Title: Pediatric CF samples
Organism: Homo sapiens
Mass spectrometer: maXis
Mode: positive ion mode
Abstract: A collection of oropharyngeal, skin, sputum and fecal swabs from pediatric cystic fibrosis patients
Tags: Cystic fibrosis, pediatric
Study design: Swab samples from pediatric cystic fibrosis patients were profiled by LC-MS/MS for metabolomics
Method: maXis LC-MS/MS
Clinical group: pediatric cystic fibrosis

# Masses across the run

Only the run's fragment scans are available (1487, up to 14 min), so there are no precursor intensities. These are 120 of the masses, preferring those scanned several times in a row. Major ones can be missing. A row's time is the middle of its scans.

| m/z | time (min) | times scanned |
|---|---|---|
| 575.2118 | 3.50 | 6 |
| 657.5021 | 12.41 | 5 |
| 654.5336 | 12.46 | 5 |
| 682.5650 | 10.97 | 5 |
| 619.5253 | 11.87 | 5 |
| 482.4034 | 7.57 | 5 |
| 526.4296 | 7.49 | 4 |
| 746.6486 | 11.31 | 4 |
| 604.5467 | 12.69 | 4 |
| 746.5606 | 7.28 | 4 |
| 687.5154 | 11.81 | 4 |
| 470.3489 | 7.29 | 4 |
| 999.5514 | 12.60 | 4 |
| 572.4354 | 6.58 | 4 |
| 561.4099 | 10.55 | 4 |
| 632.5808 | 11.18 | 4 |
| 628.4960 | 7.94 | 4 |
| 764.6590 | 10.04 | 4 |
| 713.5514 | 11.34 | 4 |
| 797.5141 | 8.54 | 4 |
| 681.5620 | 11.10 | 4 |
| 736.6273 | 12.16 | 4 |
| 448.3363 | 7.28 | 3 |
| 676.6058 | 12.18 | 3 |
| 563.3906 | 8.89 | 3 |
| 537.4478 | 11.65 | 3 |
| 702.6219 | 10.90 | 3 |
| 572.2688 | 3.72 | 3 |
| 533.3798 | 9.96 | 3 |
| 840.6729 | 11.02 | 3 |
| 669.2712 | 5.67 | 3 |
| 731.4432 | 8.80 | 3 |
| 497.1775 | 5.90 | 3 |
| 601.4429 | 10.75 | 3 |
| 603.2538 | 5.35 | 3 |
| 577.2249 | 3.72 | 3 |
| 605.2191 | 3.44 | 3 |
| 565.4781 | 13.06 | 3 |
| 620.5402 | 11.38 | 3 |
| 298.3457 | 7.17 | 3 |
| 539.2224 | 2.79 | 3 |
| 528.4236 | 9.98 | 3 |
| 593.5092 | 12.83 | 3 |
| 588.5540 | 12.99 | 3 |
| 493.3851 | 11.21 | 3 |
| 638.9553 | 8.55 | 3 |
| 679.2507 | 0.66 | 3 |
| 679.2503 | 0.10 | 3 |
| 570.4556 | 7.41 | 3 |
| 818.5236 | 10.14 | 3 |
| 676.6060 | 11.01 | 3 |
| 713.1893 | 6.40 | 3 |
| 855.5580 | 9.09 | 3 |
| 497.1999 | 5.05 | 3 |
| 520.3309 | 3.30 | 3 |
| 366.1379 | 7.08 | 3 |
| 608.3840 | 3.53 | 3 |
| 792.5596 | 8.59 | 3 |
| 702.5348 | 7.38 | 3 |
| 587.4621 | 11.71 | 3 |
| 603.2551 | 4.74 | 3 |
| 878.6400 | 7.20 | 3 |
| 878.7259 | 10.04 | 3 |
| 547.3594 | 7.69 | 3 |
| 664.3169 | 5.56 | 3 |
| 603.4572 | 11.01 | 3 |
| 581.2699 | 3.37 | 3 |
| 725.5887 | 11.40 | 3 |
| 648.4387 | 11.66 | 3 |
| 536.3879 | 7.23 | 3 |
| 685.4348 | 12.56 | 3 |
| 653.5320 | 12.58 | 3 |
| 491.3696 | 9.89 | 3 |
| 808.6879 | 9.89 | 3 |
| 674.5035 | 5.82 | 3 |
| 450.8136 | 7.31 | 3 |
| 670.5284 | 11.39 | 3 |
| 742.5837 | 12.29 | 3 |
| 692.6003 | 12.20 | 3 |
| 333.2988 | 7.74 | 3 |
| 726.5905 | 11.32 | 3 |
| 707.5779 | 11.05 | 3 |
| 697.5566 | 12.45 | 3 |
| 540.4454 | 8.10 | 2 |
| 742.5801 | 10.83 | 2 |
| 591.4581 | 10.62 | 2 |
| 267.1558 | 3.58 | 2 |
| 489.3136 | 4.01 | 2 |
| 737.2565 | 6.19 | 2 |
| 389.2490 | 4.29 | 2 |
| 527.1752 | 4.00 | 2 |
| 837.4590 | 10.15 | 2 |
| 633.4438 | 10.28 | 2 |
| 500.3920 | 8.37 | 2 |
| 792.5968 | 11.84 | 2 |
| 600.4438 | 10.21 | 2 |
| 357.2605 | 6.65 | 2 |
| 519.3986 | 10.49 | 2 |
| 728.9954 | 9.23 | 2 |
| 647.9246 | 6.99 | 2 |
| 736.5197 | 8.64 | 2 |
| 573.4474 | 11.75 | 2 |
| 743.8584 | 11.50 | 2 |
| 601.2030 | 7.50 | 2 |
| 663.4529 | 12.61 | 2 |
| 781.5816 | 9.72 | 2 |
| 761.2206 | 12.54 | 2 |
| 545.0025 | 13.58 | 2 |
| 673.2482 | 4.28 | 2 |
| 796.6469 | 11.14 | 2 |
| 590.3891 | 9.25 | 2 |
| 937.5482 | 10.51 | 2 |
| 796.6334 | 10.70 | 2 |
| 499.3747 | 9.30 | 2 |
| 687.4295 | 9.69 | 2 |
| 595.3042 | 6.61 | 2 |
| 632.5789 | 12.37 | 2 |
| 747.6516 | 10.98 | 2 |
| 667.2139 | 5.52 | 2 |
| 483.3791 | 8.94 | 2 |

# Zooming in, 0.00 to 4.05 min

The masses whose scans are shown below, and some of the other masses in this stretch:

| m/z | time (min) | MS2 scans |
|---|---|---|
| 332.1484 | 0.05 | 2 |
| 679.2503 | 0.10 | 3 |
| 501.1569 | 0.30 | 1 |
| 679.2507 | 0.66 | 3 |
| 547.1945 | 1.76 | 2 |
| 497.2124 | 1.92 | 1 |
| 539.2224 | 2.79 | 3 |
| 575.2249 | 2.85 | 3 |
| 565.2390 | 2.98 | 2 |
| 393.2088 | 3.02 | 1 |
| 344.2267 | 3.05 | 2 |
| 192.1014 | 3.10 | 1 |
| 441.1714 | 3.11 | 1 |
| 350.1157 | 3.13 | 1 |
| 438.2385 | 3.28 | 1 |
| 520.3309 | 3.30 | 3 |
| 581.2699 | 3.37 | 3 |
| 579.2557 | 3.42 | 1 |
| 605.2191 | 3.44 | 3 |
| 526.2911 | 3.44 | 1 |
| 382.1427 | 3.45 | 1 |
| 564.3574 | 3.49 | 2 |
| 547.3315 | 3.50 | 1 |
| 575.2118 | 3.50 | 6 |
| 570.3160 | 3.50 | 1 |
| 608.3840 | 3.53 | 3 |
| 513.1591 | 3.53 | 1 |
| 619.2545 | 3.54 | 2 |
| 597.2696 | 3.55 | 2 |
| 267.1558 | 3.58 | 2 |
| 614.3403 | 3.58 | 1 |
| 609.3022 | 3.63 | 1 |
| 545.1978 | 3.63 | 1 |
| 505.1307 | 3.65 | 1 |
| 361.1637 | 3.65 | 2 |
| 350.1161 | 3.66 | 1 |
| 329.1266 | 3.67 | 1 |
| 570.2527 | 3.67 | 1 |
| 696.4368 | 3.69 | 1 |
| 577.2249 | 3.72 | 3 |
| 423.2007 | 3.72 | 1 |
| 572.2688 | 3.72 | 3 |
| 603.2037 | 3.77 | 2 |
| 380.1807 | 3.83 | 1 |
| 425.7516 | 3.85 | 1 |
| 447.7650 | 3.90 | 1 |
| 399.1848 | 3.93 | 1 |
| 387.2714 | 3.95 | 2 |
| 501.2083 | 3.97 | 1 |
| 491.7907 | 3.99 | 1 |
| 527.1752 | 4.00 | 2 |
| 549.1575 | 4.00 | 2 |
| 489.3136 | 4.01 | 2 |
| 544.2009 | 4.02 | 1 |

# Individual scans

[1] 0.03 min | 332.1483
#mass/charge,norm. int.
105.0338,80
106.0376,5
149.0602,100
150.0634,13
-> Best structure, with high confidence: Diethylene glycol dibenzoate, O=C(OCCOCCOC(=O)c1ccccc1)c1ccccc1 (C18H18O5, [M+NH4]+). Class: Benzene and substituted derivatives. A better scan would help confirm this.
Chance of each structure for C18H18O5 [M+NH4]+:
  91% Diethylene glycol dibenzoate, O=C(OCCOCCOC(=O)c1ccccc1)c1ccccc1
  9% none of these
Annotated peaks:
  105.0338 C7H5O+ benzoyl
  149.0602 C9H9O2+ loss of C9H13NO3

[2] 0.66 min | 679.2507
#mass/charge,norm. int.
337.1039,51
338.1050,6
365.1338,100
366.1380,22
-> Candidate ion formulas, none certain: C38H40NaO10+, score 0.14.

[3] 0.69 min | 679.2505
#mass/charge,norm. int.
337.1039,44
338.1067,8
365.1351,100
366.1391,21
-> Candidate ion formulas, none certain: C26H44N2NaO17+, score 0.11.

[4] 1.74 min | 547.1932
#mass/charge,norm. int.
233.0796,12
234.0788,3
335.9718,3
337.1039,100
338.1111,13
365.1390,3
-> Candidate ion formulas, none certain: C23H35N2O11S+, score 0.18.

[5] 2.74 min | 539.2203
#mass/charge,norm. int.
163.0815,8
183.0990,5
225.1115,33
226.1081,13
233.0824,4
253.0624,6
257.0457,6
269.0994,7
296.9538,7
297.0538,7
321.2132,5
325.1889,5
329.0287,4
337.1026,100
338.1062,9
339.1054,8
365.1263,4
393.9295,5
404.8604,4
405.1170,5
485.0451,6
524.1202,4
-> Best ion formula, uncertain: C28H36NaO9+.
Annotated peaks:
  183.0990 C8H16NaO3+
  225.1115 C12H17O4+
  269.0994 C11H18NaO6+
  329.0287 C16H9O8+
  337.1026 C18H18NaO5+
  405.1170 C20H21O9+ loss of C8H15Na

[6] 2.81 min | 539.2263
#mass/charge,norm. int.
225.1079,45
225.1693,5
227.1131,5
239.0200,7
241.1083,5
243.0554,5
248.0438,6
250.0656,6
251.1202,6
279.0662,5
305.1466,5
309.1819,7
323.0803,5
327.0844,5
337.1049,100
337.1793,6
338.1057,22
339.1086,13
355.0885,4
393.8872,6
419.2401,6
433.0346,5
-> Best ion formula, uncertain: C28H36NaO9+.
Annotated peaks:
  225.1079 C10H18NaO4+
  309.1819 C19H26NaO2+
  337.1793 C22H25O3+

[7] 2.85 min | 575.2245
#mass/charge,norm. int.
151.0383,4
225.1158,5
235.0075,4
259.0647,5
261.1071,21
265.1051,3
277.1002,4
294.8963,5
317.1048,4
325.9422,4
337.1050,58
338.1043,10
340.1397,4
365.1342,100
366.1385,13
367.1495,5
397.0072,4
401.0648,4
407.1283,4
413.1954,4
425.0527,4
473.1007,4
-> Ion C31H36NaO9+, likely [M+Na]+ of C31H36O9; structure open.
Annotated peaks:
  365.1342 C20H22NaO5+
  367.1495 C20H24NaO5+

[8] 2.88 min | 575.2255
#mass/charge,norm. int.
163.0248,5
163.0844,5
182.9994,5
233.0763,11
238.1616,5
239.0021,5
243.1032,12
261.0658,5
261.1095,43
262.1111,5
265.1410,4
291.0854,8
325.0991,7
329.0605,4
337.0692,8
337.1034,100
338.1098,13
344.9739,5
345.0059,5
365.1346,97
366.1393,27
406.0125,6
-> Ion C31H36NaO9+, likely [M+Na]+ of C31H36O9; structure open.
Annotated peaks:
  261.1095 C13H18NaO4+
  265.1410 C13H22NaO4+
  291.0854 C15H15O6+
  329.0605 C15H14NaO7+
  337.0692 C19H13O6+
  337.1034 C18H18NaO5+
  338.1098 C18H19NaO5+•
  365.1346 C20H22NaO5+

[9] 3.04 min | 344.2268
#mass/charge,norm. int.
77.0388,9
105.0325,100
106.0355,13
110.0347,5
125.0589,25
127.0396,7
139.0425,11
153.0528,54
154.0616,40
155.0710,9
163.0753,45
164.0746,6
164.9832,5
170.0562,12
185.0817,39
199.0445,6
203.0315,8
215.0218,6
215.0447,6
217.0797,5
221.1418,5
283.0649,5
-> [M+NH4]+ of C14H30O8; best candidate, uncertain: heptaethylene glycol, OCCOCCOCCOCCOCCOCCOCCO. A better scan would help confirm this.
Chance of each structure for C14H30O8 [M+NH4]+:
  57% heptaethylene glycol, OCCOCCOCCOCCOCCOCCOCCO
  43% none of these
Annotated peaks:
  77.0388 C6H5+
  105.0325 C7H5O+
  125.0589 C7H9O2+
  154.0616 C8H10O3+•
  163.0753 C10H11O2+
  170.0562 C8H10O4+•

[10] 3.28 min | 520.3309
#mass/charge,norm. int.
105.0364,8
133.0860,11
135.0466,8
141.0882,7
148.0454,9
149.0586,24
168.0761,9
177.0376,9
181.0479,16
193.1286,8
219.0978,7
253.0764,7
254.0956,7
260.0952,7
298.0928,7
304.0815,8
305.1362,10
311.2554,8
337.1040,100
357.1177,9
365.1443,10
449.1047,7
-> The ion is C22H50NO12+. A better scan would help confirm this. Some main peaks are unassigned, so the spectrum may be mixed.

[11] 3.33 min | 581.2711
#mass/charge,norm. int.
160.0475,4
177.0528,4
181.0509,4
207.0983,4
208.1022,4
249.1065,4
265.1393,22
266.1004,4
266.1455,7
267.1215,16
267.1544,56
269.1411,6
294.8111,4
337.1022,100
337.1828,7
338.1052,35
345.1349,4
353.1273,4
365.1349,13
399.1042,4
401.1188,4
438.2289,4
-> Ion C31H42NaO9+, likely [M+Na]+ of C31H42O9; structure open. A better scan would help confirm this.
Annotated peaks:
  265.1393 C13H22NaO4+
  267.1215 C14H19O5+
  337.1022 C18H18NaO5+
  365.1349 C20H22NaO5+

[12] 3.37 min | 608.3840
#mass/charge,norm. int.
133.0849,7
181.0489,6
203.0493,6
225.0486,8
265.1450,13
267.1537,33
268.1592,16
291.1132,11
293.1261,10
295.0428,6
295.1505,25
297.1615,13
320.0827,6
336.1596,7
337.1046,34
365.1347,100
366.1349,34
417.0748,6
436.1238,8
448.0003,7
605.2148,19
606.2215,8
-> Best ion formula, uncertain: C26H58NO14+. This spectrum alone may not be enough to confirm it. Some main peaks are unassigned, so the spectrum may be mixed.

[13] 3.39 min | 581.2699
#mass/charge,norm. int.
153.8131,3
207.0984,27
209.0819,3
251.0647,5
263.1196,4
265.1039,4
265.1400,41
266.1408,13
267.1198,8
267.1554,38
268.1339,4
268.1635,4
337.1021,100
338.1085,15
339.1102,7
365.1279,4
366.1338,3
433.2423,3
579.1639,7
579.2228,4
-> Ion C31H42NaO9+, likely [M+Na]+ of C31H42O9; structure open. A better scan would help confirm this.
Annotated peaks:
  207.0984 C10H16NaO3+
  265.1400 C13H22NaO4+
  267.1198 C12H20NaO5+
  267.1554 C13H24NaO4+
  337.1021 C18H18NaO5+

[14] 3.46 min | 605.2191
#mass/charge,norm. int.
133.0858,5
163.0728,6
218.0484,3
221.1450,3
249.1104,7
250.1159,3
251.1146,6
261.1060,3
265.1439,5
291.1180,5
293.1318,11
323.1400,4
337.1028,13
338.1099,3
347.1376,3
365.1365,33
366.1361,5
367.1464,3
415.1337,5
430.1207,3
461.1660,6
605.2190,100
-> Tentatively Lyoniresinol 9'-glucoside, COc1cc(C2c3c(cc(OC)c(O)c3OC)CC(CO)C2COC2OC(CO)C(O)C(O)C2O)cc(OC)c1O or a related isomer (C28H38O13, [M+Na]+).
Annotated peaks:
  133.0858 C6H13O3+
  163.0728 C8H12NaO2+
  249.1104 C14H17O4+
  265.1439 C15H21O4+
  291.1180 C14H20NaO5+
  293.1318 C23H17+
  337.1028 C18H18NaO5+
  338.1099 C18H19NaO5+•
  365.1365 C20H22NaO5+
  415.1337 C20H24NaO8+ loss of C8H14O5
  461.1660 C20H29O12+ loss of C8H9NaO
  605.2190 precursor

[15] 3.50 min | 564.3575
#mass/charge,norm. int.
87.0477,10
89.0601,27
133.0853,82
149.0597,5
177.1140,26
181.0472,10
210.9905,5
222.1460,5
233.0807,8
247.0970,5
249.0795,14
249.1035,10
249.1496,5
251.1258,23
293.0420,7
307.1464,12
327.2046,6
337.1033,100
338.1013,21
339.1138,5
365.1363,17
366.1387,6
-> Best ion formula, uncertain: C24H54NO13+.

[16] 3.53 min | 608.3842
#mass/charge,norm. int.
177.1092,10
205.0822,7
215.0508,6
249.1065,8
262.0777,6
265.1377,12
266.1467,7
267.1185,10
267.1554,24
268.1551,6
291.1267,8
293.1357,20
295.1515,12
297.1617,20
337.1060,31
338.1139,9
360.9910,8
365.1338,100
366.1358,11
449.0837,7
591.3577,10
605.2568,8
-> Best ion formula, uncertain: C26H58NO14+. A better scan would help confirm this. Some main peaks are unassigned, so the spectrum may be mixed.

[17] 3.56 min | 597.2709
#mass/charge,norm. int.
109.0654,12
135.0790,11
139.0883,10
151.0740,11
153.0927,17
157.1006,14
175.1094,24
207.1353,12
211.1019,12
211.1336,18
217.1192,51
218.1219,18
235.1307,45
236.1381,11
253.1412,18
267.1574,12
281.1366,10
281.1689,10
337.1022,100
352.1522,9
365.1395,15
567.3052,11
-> Low-mass fragments fit 157.1006 C12H13+.

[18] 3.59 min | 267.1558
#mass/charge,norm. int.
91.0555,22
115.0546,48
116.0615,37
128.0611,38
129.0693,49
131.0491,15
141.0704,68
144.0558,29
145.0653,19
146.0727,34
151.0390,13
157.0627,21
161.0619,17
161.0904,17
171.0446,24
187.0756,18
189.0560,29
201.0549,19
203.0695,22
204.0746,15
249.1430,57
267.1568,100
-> Ion C13H24NaO4+, likely [M+Na]+ of C13H24O4; structure open.

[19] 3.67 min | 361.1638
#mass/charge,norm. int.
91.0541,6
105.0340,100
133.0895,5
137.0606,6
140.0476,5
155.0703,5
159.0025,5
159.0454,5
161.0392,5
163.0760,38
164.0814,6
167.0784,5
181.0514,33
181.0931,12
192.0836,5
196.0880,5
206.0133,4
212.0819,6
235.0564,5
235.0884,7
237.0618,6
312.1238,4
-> Best ion formula, uncertain: C20H25O6+.
Annotated peaks:
  91.0541 C7H7+
  105.0340 C7H5O+
  155.0703 C8H11O3+

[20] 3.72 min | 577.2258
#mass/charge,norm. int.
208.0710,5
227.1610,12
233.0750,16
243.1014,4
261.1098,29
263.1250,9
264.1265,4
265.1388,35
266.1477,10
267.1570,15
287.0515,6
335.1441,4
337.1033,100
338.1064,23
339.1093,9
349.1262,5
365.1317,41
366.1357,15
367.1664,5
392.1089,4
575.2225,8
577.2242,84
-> Tentatively Ssioriside, COc1cc(CC(CO)C(COC2OCC(O)C(O)C2O)Cc2cc(OC)c(O)c(OC)c2)cc(OC)c1O or a related isomer (C27H38O12, [M+Na]+). Another ion of the same compound would help confirm this.
Annotated peaks:
  227.1610 C11H24NaO3+
  243.1014 C15H15O3+
  261.1098 C13H18NaO4+
  263.1250 C13H20NaO4+
  287.0515 C13H12NaO6+
  335.1441 C16H24NaO6+
  337.1033 C18H18NaO5+

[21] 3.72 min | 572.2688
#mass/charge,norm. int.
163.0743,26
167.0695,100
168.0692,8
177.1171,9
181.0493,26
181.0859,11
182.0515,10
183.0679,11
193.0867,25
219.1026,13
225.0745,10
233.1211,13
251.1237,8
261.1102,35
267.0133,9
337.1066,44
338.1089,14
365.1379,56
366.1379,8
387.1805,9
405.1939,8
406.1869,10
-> Elutes with scan 20, and the two masses fit one molecule, C27H38O12, as [M+Na]+ there and [M+NH4]+ here. Tentatively Ssioriside, COc1cc(CC(CO)C(COC2OCC(O)C(O)C2O)Cc2cc(OC)c(O)c(OC)c2)cc(OC)c1O or a related isomer (C27H38O12, [M+NH4]+). Class: Lignan glycosides.
Chance of each structure for C27H38O12 [M+NH4]+:
  37% Ssioriside, COc1cc(CC(CO)C(COC2OCC(O)C(O)C2O)Cc2cc(OC)c(O)c(OC)c2)cc(OC)c1O
  63% none of these
Annotated peaks:
  163.0743 C10H11O2+
  167.0695 C9H11O3+
  181.0493 C9H9O4+
  181.0859 C10H13O3+
  183.0679 C12H9NO+•
  219.1026 C16H13N+•
  225.0745 C11H13O5+
  261.1102 C15H17O4+
  267.0133 C11H7O8+
  366.1379 C14H24NO10+
  405.1939 C15H33O12+ loss of C12H9N
  406.1869 C21H28NO7+ loss of C6H14O5

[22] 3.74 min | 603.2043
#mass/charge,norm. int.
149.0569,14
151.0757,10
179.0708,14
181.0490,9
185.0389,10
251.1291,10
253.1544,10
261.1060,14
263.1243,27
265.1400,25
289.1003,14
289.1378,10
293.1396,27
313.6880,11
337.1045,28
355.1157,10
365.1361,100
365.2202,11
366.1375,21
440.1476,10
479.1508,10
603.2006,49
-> Ion C28H36NaO13+, likely [M+Na]+ of C28H36O13; structure open. A better scan would help confirm this.
Annotated peaks:
  149.0569 C7H10NaO2+
  151.0757 C9H11O2+
  181.0490 C9H9O4+
  253.1544 C16H22NaO+
  263.1243 C13H20NaO4+
  265.1400 C13H22NaO4+
  289.1003 C23H13+
  603.2006 precursor

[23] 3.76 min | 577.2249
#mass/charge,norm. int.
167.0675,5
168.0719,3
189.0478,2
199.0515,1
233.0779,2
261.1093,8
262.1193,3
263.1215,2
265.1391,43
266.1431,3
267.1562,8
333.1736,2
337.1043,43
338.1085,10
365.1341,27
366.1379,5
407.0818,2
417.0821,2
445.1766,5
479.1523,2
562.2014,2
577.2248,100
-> Tentatively Ssioriside, COc1cc(CC(CO)C(COC2OCC(O)C(O)C2O)Cc2cc(OC)c(O)c(OC)c2)cc(OC)c1O or a related isomer (C27H38O12, [M+Na]+). Class: Lignan glycosides. Another ion of the same compound would help confirm this.
Annotated peaks:
  167.0675 C7H12NaO3+
  233.0779 C11H14NaO4+
  261.1093 C13H18NaO4+
  265.1391 C13H22NaO4+
  267.1562 C13H24NaO4+
  337.1043 C18H18NaO5+
  365.1341 C20H22NaO5+
  577.2248 precursor

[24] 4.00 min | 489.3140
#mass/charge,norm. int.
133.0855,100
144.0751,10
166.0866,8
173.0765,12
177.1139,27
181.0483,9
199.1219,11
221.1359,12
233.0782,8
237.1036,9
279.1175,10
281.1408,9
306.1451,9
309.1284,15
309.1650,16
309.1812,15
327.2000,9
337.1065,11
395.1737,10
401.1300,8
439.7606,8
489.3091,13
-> Low-mass fragments fit 166.0866 C9H12NO2+.

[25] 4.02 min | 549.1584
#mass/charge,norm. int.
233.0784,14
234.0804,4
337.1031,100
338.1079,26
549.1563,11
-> Tentatively COc1cc(C(=O)OCC2OC(Oc3cc(OC)c(OC)c(OC)c3)C(O)C(O)C2O)cc(OC)c1O or a related isomer (C24H30O13, [M+Na]+). Another ion of the same compound would help confirm this.
Annotated peaks:
  233.0784 C11H14NaO4+
  337.1031 C18H18NaO5+
  549.1563 precursor

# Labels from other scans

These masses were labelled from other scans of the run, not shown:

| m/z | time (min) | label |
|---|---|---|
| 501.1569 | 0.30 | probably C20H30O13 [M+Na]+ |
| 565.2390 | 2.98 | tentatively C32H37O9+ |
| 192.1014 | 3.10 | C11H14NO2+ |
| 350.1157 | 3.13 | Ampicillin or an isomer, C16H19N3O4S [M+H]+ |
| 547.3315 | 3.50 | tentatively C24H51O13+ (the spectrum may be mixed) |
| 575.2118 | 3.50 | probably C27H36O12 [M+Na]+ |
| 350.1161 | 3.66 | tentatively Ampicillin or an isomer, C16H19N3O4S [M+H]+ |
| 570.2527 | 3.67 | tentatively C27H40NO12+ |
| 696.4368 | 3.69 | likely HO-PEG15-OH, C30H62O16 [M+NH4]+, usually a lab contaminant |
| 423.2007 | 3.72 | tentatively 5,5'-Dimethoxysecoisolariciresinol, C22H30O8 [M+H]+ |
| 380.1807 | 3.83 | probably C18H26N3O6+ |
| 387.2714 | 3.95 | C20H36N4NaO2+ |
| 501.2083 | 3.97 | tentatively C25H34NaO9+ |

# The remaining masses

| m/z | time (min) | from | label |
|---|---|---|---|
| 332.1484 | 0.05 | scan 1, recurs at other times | likely Diethylene glycol dibenzoate, C18H18O5 [M+NH4]+, usually a lab contaminant (perhaps background, or a peak's tail) |
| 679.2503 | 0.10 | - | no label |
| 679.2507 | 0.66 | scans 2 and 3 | no label |
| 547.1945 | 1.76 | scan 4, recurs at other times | no label (perhaps background, or a peak's tail) |
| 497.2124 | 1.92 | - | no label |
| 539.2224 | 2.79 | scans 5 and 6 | tentatively C28H36NaO9+ |
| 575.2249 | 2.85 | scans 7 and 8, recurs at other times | probably C31H36O9 [M+Na]+ (perhaps background, or a peak's tail) |
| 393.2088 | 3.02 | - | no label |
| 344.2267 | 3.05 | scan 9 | tentatively heptaethylene glycol, C14H30O8 [M+NH4]+, usually a lab contaminant |
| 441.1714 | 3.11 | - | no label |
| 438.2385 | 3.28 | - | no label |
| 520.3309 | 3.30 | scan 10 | probably C22H50NO12+ (the spectrum may be mixed) |
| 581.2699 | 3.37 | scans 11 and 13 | probably C31H42O9 [M+Na]+ |
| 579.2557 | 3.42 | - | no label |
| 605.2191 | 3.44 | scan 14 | tentatively Lyoniresinol 9'-glucoside or an isomer, C28H38O13 [M+Na]+ |
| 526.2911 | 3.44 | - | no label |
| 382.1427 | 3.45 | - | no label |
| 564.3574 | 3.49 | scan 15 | tentatively C24H54NO13+ |
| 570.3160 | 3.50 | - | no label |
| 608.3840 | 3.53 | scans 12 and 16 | tentatively C26H58NO14+ (the spectrum may be mixed) |
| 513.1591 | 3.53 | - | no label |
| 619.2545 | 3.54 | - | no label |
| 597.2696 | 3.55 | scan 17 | no label |
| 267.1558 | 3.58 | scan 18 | probably C13H24O4 [M+Na]+ |
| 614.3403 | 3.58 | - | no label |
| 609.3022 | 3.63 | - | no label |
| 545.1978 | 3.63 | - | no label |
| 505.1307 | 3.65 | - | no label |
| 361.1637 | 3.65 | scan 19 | tentatively C20H25O6+ |
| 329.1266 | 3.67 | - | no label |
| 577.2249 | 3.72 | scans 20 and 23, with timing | probably [M+Na]+ of the molecule that gives 572.2688 (tentatively Ssioriside or an isomer) |
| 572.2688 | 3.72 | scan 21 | tentatively Ssioriside or an isomer, C27H38O12 [M+NH4]+ |
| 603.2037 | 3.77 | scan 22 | probably C28H36O13 [M+Na]+ |
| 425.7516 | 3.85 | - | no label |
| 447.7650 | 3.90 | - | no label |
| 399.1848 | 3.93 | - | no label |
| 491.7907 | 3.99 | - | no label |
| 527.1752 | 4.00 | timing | probably [M+H]+ of the molecule that gives 549.1575 (C24H30O13) |
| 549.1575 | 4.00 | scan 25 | tentatively COc1cc(C(=O)OCC2OC(Oc3cc(OC)c(OC)c(OC)c3)C(O)C(O)C2O)cc(OC)c1O or an isomer, C24H30O13 [M+Na]+ |
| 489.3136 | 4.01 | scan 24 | no label |
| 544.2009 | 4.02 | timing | probably [M+NH4]+ of the molecule that gives 549.1575 (C24H30O13) |

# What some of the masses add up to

- At 3.72 min, 2 masses probably come from one molecule, tentatively Ssioriside or an isomer (C27H38O12): 572.2688 [M+NH4]+ and 577.2249 [M+Na]+.
- At 4.00 min, 3 masses probably come from one molecule, tentatively COc1cc(C(=O)OCC2OC(Oc3cc(OC)c(OC)c(OC)c3)C(O)C(O)C2O)cc(OC)c1O or an isomer (C24H30O13): 549.1575 [M+Na]+, 527.1752 [M+H]+ and 544.2009 [M+NH4]+.